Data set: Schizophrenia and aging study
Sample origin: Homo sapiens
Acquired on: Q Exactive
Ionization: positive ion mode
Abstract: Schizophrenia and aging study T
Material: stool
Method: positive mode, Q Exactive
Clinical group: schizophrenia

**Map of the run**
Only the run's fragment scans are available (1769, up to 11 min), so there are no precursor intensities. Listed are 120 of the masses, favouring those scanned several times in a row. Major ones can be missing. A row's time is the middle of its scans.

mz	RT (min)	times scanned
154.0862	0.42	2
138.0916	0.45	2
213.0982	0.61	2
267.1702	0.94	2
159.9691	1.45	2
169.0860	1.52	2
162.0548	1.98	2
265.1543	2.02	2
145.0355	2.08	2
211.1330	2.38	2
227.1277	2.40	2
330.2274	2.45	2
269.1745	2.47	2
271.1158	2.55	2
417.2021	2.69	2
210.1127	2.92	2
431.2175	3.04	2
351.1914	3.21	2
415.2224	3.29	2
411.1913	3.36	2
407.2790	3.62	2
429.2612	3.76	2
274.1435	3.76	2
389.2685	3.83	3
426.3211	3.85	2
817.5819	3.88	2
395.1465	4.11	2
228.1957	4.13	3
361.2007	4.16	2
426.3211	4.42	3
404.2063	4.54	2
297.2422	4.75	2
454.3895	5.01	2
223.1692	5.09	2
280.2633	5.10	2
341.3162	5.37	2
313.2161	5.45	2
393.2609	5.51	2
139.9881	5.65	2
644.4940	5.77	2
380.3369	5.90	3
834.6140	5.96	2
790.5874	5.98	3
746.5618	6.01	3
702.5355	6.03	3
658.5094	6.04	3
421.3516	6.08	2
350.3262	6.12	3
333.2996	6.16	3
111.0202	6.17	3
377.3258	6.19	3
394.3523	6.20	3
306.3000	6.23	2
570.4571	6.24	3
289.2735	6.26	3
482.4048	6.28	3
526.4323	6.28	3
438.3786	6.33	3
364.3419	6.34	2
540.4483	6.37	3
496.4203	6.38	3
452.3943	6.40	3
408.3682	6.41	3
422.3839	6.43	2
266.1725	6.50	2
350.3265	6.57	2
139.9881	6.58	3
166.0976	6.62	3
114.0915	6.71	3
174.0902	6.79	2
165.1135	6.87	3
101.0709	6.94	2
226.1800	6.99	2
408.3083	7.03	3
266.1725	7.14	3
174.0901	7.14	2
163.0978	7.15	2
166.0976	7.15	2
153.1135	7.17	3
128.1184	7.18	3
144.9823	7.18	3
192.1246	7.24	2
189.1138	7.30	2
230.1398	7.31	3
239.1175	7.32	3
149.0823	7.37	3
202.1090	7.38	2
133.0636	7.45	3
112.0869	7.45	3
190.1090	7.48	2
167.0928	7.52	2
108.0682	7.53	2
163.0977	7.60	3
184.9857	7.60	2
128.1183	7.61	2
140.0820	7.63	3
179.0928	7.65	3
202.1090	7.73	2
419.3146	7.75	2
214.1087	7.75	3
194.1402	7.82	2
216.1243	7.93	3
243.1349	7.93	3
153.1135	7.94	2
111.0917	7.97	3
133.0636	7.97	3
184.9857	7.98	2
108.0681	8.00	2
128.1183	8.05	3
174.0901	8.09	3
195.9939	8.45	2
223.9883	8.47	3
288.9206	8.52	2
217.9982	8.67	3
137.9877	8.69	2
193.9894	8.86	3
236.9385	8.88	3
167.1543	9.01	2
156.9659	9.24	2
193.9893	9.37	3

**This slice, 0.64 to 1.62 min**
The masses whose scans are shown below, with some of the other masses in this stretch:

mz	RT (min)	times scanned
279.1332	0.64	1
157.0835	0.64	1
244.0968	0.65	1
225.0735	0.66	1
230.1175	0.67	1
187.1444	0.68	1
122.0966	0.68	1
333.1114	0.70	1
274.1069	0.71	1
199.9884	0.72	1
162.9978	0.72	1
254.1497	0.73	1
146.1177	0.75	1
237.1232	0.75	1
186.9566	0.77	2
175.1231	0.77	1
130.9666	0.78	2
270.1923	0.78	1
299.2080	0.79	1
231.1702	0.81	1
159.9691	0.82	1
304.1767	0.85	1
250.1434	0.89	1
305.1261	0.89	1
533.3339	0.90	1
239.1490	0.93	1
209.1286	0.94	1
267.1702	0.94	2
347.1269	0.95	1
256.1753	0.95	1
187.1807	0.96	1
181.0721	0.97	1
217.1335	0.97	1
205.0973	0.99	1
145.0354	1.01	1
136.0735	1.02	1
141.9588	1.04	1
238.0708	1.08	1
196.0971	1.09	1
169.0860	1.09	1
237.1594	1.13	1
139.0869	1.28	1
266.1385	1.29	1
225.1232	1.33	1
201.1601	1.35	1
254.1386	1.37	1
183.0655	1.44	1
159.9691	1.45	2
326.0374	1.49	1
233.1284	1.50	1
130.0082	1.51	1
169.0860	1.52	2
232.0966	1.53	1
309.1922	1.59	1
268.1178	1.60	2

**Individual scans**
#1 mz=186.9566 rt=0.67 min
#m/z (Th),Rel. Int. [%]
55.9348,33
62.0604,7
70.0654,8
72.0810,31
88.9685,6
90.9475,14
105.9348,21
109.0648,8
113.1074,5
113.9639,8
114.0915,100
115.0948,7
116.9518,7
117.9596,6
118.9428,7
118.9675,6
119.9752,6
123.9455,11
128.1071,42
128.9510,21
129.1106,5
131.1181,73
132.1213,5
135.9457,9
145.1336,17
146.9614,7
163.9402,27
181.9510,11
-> Reads as iron adduct ion (FeC4H5NO4+). Confidence 0.87.

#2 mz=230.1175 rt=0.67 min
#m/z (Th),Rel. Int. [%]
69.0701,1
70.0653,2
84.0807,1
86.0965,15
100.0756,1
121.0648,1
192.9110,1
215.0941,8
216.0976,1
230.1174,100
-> Likely formula C14H15NO2 ([M+H]+, ion C14H16NO2+).

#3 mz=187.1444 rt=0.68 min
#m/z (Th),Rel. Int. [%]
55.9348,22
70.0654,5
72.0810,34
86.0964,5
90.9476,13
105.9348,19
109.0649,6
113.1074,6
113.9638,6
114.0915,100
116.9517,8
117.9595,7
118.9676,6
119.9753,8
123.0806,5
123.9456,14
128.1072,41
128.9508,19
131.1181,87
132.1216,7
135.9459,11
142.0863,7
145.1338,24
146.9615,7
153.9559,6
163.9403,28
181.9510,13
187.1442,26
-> Likely formula C9H18N2O2 ([M+H]+, ion C9H19N2O2+). This scan alone may not settle the call. Confidence 0.84.
Assigned peaks:
  70.0654: C4H8N+
  72.0810: C4H10N+
  86.0964: C5H12N+
  109.0649: C7H9O+
  113.1074: C6H13N2+ loss of C3H6O2
  114.0915: C6H12NO+ loss of C3H7NO
  123.0806: C8H11O+
  128.1072: C7H14NO+ loss of C2H5NO
  131.1181: C6H15N2O+ loss of C3H4O
  142.0863: C7H12NO2+ loss of C2H7N
  145.1338: C7H17N2O+ loss of C2H2O
  187.1442: C9H19N2O2+ precursor
Structure candidates for C9H18N2O2 [M+H]+, most likely first:
  17% N-(4-acetamidobutyl)propanamide, CCC(=O)NCCCCNC(C)=O (in silico)
  83% other

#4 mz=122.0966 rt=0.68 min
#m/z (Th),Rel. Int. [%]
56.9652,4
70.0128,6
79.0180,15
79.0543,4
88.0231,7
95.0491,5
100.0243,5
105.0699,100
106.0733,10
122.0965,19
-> Ion formula C8H12N+; adduct and structure open. Confidence 1.00. Class: Benzene and substituted derivatives.
Assigned peaks:
  79.0543: C6H7+ loss of C2H5N
  105.0699: C8H9+ loss of NH3
  122.0965: C8H12N+ precursor

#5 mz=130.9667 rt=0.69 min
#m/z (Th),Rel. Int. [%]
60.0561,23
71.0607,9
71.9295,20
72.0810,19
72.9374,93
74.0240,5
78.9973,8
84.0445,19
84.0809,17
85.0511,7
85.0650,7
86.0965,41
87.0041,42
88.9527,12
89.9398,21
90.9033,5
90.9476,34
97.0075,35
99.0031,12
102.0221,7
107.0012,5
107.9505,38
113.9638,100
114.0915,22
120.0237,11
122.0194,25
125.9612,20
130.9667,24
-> Reads as iron adduct ion (FeC2H5NO2+). Confidence 0.97.

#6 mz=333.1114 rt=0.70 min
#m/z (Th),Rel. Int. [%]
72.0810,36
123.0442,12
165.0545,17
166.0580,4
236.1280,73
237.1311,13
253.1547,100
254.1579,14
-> Likely formula C13H20N2O6S ([M+H]+, ion C13H21N2O6S+). Confidence 0.97. Class: Organic sulfuric acids and derivatives.
Assigned peaks:
  72.0810: C4H10N+
  123.0442: C7H7O2+
  165.0545: C9H9O3+
  236.1280: C13H18NO3+ loss of H3NO3S
  253.1547: C13H21N2O3+ loss of SO3
Structure candidates for C13H20N2O6S [M+H]+, most likely first:
  8% NCCCCNC(=O)CCc1ccc(O)c(OS(=O)(=O)O)c1 (in silico)
  8% NCCCCNC(=O)CCc1ccc(OS(=O)(=O)O)c(O)c1 (in silico)
  84% other

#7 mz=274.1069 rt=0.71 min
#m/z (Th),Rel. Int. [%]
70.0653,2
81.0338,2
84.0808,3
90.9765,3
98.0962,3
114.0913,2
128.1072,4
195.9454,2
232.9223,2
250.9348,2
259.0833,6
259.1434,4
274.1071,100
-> Ion formula probably C15H16NO4+. This scan alone may not settle the call.

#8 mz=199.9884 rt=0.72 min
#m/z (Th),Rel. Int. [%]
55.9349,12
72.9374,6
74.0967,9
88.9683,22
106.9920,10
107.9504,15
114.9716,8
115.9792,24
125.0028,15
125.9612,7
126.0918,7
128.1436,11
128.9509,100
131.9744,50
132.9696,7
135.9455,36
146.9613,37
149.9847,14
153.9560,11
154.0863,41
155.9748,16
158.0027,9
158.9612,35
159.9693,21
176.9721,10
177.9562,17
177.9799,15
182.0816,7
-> Reads as inorganic or metal-containing ion. Confidence 0.80.

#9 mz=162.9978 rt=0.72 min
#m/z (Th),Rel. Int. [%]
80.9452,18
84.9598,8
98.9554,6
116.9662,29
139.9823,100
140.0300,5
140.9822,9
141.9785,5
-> Reads as inorganic or metal-containing ion. Confidence 0.80.

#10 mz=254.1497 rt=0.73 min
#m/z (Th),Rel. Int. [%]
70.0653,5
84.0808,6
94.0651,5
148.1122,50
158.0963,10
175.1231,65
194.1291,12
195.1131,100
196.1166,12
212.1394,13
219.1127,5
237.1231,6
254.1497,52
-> Ion formula probably C12H20N3O3+. Confidence 0.72.
Assigned peaks:
  70.0653: C4H8N+
  84.0808: C5H10N+
  94.0651: C6H8N+
  148.1122: C10H14N+
  158.0963: C11H12N+
  175.1231: C11H15N2+ loss of CH5NO3
  194.1291: C10H16N3O+ loss of C2H4O2
  195.1131: C10H15N2O2+ loss of C2H5NO
  212.1394: C10H18N3O2+ loss of C2H2O
  219.1127: C12H15N2O2+ loss of H2O + NH3
  237.1231: C12H17N2O3+ loss of NH3
  254.1497: C12H20N3O3+ precursor

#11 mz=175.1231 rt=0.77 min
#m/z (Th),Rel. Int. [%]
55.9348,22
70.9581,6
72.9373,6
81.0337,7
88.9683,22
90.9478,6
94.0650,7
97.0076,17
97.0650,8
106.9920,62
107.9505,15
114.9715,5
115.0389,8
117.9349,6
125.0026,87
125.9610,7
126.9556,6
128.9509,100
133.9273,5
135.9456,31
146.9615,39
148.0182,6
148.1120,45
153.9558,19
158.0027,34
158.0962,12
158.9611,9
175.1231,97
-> Ion formula C11H15N2+; adduct and structure open. May be an in-source fragment. Much of the strong signal is not assigned to this ion.

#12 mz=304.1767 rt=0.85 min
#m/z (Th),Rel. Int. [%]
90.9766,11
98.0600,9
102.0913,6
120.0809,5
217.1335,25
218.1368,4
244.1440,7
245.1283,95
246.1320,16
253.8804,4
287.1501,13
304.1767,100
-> Likely N=C(N)NCCCC1NC(=O)C(Cc2ccccc2)NC1=O or a close isomer (C15H21N5O2, [M+H]+). Confidence 0.74. Class: Carboxylic acids and derivatives.
Assigned peaks:
  98.0600: C5H8NO+
  102.0913: C5H12NO+
  120.0809: C8H10N+
  217.1335: C13H17N2O+ loss of C2H5N3O
  244.1440: C14H18N3O+ loss of CH4N2O
  245.1283: C14H17N2O2+ loss of CH5N3
  287.1501: C15H19N4O2+ loss of NH3
  304.1767: C15H22N5O2+ precursor

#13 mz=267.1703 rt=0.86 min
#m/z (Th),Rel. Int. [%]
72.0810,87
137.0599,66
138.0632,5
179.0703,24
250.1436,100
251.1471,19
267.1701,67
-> Ion formula C14H23N2O3+; adduct and structure open. Confidence 1.00. Class: Phenols.
Assigned peaks:
  72.0810: C4H10N+
  137.0599: C8H9O2+
  179.0703: C10H11O3+ loss of C4H12N2
  250.1436: C14H20NO3+ loss of NH3
  267.1701: C14H23N2O3+ precursor

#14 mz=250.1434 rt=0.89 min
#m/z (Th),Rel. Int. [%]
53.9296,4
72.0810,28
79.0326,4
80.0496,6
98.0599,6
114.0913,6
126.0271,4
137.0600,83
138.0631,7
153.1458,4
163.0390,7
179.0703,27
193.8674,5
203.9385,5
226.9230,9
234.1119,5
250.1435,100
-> Ion formula C14H20NO3+; adduct and structure open. Confidence 0.99. Class: Phenols.
Assigned peaks:
  72.0810: C4H10N+
  80.0496: C5H6N+
  98.0599: C5H8NO+
  114.0913: C6H12NO+
  137.0600: C8H9O2+
  163.0390: C9H7O3+ loss of C5H13N
  179.0703: C10H11O3+ loss of C4H9N
  234.1119: C13H16NO3+ loss of CH4
  250.1435: C14H20NO3+ precursor

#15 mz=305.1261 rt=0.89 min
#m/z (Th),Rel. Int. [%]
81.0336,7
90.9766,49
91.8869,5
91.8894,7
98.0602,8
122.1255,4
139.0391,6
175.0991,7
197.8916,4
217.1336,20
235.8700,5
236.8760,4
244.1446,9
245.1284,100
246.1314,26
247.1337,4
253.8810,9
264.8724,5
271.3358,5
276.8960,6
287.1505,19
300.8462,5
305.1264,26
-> Ion formula C14H22KN2O3+; adduct and structure open. Another ion of the same compound would help confirm this.

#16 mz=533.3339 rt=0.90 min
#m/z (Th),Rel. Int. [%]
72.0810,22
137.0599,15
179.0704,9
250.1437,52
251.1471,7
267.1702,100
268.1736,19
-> Ion formula C28H45N4O6+; adduct and structure open. Confidence 0.95. Class: Phenols.
Assigned peaks:
  72.0810: C4H10N+
  137.0599: C8H9O2+
  179.0704: C10H11O3+
  250.1437: C14H20NO3+
  267.1702: C14H23N2O3+

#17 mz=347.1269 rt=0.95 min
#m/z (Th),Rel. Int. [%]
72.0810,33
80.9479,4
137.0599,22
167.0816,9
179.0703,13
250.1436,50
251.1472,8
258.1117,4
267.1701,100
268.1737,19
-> Likely formula C14H22N2O6S ([M+H]+, ion C14H23N2O6S+). Confidence 0.98. Class: Organic sulfuric acids and derivatives.
Assigned peaks:
  72.0810: C4H10N+
  137.0599: C8H9O2+
  167.0816: C8H11N2O2+
  179.0703: C10H11O3+
  250.1436: C14H20NO3+ loss of H3NO3S
  267.1701: C14H23N2O3+ loss of SO3
Structure candidates for C14H22N2O6S [M+H]+, most likely first:
  16% COc1cc(CCC(=O)NCCCCN)ccc1OS(=O)(=O)O (in silico)
  84% other

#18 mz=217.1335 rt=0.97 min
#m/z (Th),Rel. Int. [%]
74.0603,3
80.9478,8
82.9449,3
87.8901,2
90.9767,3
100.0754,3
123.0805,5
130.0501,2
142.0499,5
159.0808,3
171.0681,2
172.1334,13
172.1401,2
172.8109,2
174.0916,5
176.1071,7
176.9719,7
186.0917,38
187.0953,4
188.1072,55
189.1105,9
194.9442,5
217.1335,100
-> Likely formula C13H16N2O ([M+H]+, ion C13H17N2O+). Confidence 0.98.
Assigned peaks:
  74.0603: C3H8NO+
  100.0754: C5H10NO+
  123.0805: C8H11O+ loss of C5H6N2
  159.0808: C11H11O+ loss of C2H6N2
  174.0916: C11H12NO+ loss of C2H5N
  176.1071: C11H14NO+ loss of C2H3N
  186.0917: C12H12NO+ loss of CH5N
  188.1072: C12H14NO+ loss of CH3N
  217.1335: C13H17N2O+ precursor
Structure candidates for C13H16N2O [M+H]+, most likely first:
  33% CC1c2c(O)ccc3[nH]cc(c23)CCN1C
  4% COc1ccc2[nH]cc3c2c1CN(C)CC3 (in silico)
  63% other

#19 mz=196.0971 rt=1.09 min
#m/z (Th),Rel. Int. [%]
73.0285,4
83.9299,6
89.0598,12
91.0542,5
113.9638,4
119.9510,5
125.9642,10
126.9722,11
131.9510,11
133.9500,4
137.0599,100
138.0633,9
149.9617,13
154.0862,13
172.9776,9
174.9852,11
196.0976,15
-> Best structure, with high confidence: N-Acetyldopamine, CC(=O)NCCc1ccc(O)c(O)c1 (C10H13NO3, [M+H]+). Confidence 0.97. Class: Phenols.
Assigned peaks:
  73.0285: C3H5O2+
  89.0598: C4H9O2+
  91.0542: C7H7+ benzyl/tropylium
  137.0599: C8H9O2+ (piece *CCc1ccc(O)c(O)c1)
  154.0862: C8H12NO2+ loss of C2H2O
  196.0976: C10H14NO3+ precursor
Structure candidates for C10H13NO3 [M+H]+, most likely first:
  97% N-Acetyldopamine, CC(=O)NCCc1ccc(O)c(O)c1
  3% other

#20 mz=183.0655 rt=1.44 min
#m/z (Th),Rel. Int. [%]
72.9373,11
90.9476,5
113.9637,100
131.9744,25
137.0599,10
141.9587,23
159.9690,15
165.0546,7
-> Likely formula C9H10O4 ([M+H]+, ion C9H11O4+). Much of the strong signal is not assigned to this ion.

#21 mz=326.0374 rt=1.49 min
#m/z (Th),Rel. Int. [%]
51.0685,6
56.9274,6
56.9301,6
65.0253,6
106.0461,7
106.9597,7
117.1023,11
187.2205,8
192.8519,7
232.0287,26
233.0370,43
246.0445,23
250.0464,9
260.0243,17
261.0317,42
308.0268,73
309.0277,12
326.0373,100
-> Likely Urothion, CSc1c(C(O)CO)sc2nc3nc(N)[nH]c(=O)c3nc12 (C11H11N5O3S2, [M+H]+). Confidence 0.73.
Assigned peaks:
  232.0287: C9H6N5OS+ loss of C2H6O2S
  233.0370: C9H7N5OS+•
  246.0445: C10H8N5OS+ loss of CH4O2S
  260.0243: C10H6N5O2S+
  261.0317: C10H7N5O2S+•
  308.0268: C11H10N5O2S2+ loss of H2O
  326.0373: C11H12N5O3S2+ precursor
Structure candidates for C11H11N5O3S2 [M+H]+, most likely first:
  73% Urothion, CSc1c(C(O)CO)sc2nc3nc(N)[nH]c(=O)c3nc12
  27% other

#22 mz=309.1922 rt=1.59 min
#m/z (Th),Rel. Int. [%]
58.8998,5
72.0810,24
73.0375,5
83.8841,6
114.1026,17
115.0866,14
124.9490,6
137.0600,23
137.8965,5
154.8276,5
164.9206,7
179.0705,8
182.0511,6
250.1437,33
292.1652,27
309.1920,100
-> Likely formula C15H24N4O3 ([M+H]+, ion C15H25N4O3+). Confidence 0.94.
Assigned peaks:
  72.0810: C4H10N+
  114.1026: C5H12N3+
  115.0866: C5H11N2O+
  137.0600: C8H9O2+
  179.0705: C10H11O3+
  250.1437: C14H20NO3+ loss of CH5N3
  292.1652: C15H22N3O3+ loss of NH3
  309.1920: C15H25N4O3+ precursor
Structure candidates for C15H24N4O3 [M+H]+, most likely first:
  13% COc1cc(CCC(=O)NCCCCNC(=N)N)ccc1O (in silico)
  7% COc1ccc(CCC(=O)NCCCCNC(=N)N)cc1O (in silico)
  80% other

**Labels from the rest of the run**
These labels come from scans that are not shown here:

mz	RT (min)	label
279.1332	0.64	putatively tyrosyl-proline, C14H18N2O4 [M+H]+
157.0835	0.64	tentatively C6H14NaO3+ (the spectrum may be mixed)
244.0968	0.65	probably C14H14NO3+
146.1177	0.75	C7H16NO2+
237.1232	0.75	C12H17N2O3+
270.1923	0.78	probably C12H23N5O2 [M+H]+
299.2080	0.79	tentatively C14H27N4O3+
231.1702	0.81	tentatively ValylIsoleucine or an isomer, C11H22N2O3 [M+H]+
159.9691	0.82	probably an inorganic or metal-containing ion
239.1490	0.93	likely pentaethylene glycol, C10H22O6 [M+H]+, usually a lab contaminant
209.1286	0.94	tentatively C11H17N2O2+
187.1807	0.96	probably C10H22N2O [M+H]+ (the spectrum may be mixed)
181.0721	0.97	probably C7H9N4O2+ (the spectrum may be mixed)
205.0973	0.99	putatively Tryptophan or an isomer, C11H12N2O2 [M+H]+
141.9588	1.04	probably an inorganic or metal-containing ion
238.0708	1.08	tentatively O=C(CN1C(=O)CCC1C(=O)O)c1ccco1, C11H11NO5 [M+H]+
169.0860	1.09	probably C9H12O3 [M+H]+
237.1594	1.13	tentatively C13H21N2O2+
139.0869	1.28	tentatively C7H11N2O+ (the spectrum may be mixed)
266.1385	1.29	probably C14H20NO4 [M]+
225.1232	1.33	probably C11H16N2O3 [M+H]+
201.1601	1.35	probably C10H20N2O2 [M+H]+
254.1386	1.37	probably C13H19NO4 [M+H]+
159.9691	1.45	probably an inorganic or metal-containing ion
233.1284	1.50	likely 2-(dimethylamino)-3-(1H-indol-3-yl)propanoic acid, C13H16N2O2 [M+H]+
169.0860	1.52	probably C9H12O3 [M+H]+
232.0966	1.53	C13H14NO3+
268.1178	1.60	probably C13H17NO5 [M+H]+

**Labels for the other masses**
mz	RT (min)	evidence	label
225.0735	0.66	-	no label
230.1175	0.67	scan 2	probably C14H15NO2 [M+H]+
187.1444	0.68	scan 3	probably C9H18N2O2 [M+H]+
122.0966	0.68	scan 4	C8H12N+
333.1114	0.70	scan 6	probably C13H20N2O6S [M+H]+
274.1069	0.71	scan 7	tentatively C15H16NO4+
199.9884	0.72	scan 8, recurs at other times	probably an inorganic or metal-containing ion (perhaps background, or a peak's tail)
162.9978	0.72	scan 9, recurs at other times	probably an inorganic or metal-containing ion (perhaps background, or a peak's tail)
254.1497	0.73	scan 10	tentatively C12H20N3O3+
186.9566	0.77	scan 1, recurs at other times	probably an iron adduct ion (perhaps background, or a peak's tail)
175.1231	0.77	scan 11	probably C11H15N2+ (the spectrum may be mixed)
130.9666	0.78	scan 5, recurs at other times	probably an iron adduct ion (perhaps background, or a peak's tail)
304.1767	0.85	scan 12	likely N=C(N)NCCCC1NC(=O)C(Cc2ccccc2)NC1=O or an isomer, C15H21N5O2 [M+H]+
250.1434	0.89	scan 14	C14H20NO3+
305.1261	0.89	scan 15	probably C14H22KN2O3+
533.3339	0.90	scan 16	C28H45N4O6+
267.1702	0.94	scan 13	C14H23N2O3+
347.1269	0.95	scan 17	probably C14H22N2O6S [M+H]+
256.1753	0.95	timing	probably [M+NH4]+ of the molecule that gives 239.1490 (likely pentaethylene glycol), usually a lab contaminant
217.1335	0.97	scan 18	probably C13H16N2O [M+H]+
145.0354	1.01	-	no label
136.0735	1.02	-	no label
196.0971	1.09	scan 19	N-Acetyldopamine, C10H13NO3 [M+H]+
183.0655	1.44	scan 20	probably C9H10O4 [M+H]+ (the spectrum may be mixed)
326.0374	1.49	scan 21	likely Urothion, C11H11N5O3S2 [M+H]+
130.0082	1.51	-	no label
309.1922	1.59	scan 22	probably C15H24N4O3 [M+H]+

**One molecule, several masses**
- At 0.93 min, 2 masses probably come from one molecule, likely pentaethylene glycol (C10H22O6), usually a lab contaminant: 239.1490 [M+H]+ and 256.1753 [M+NH4]+.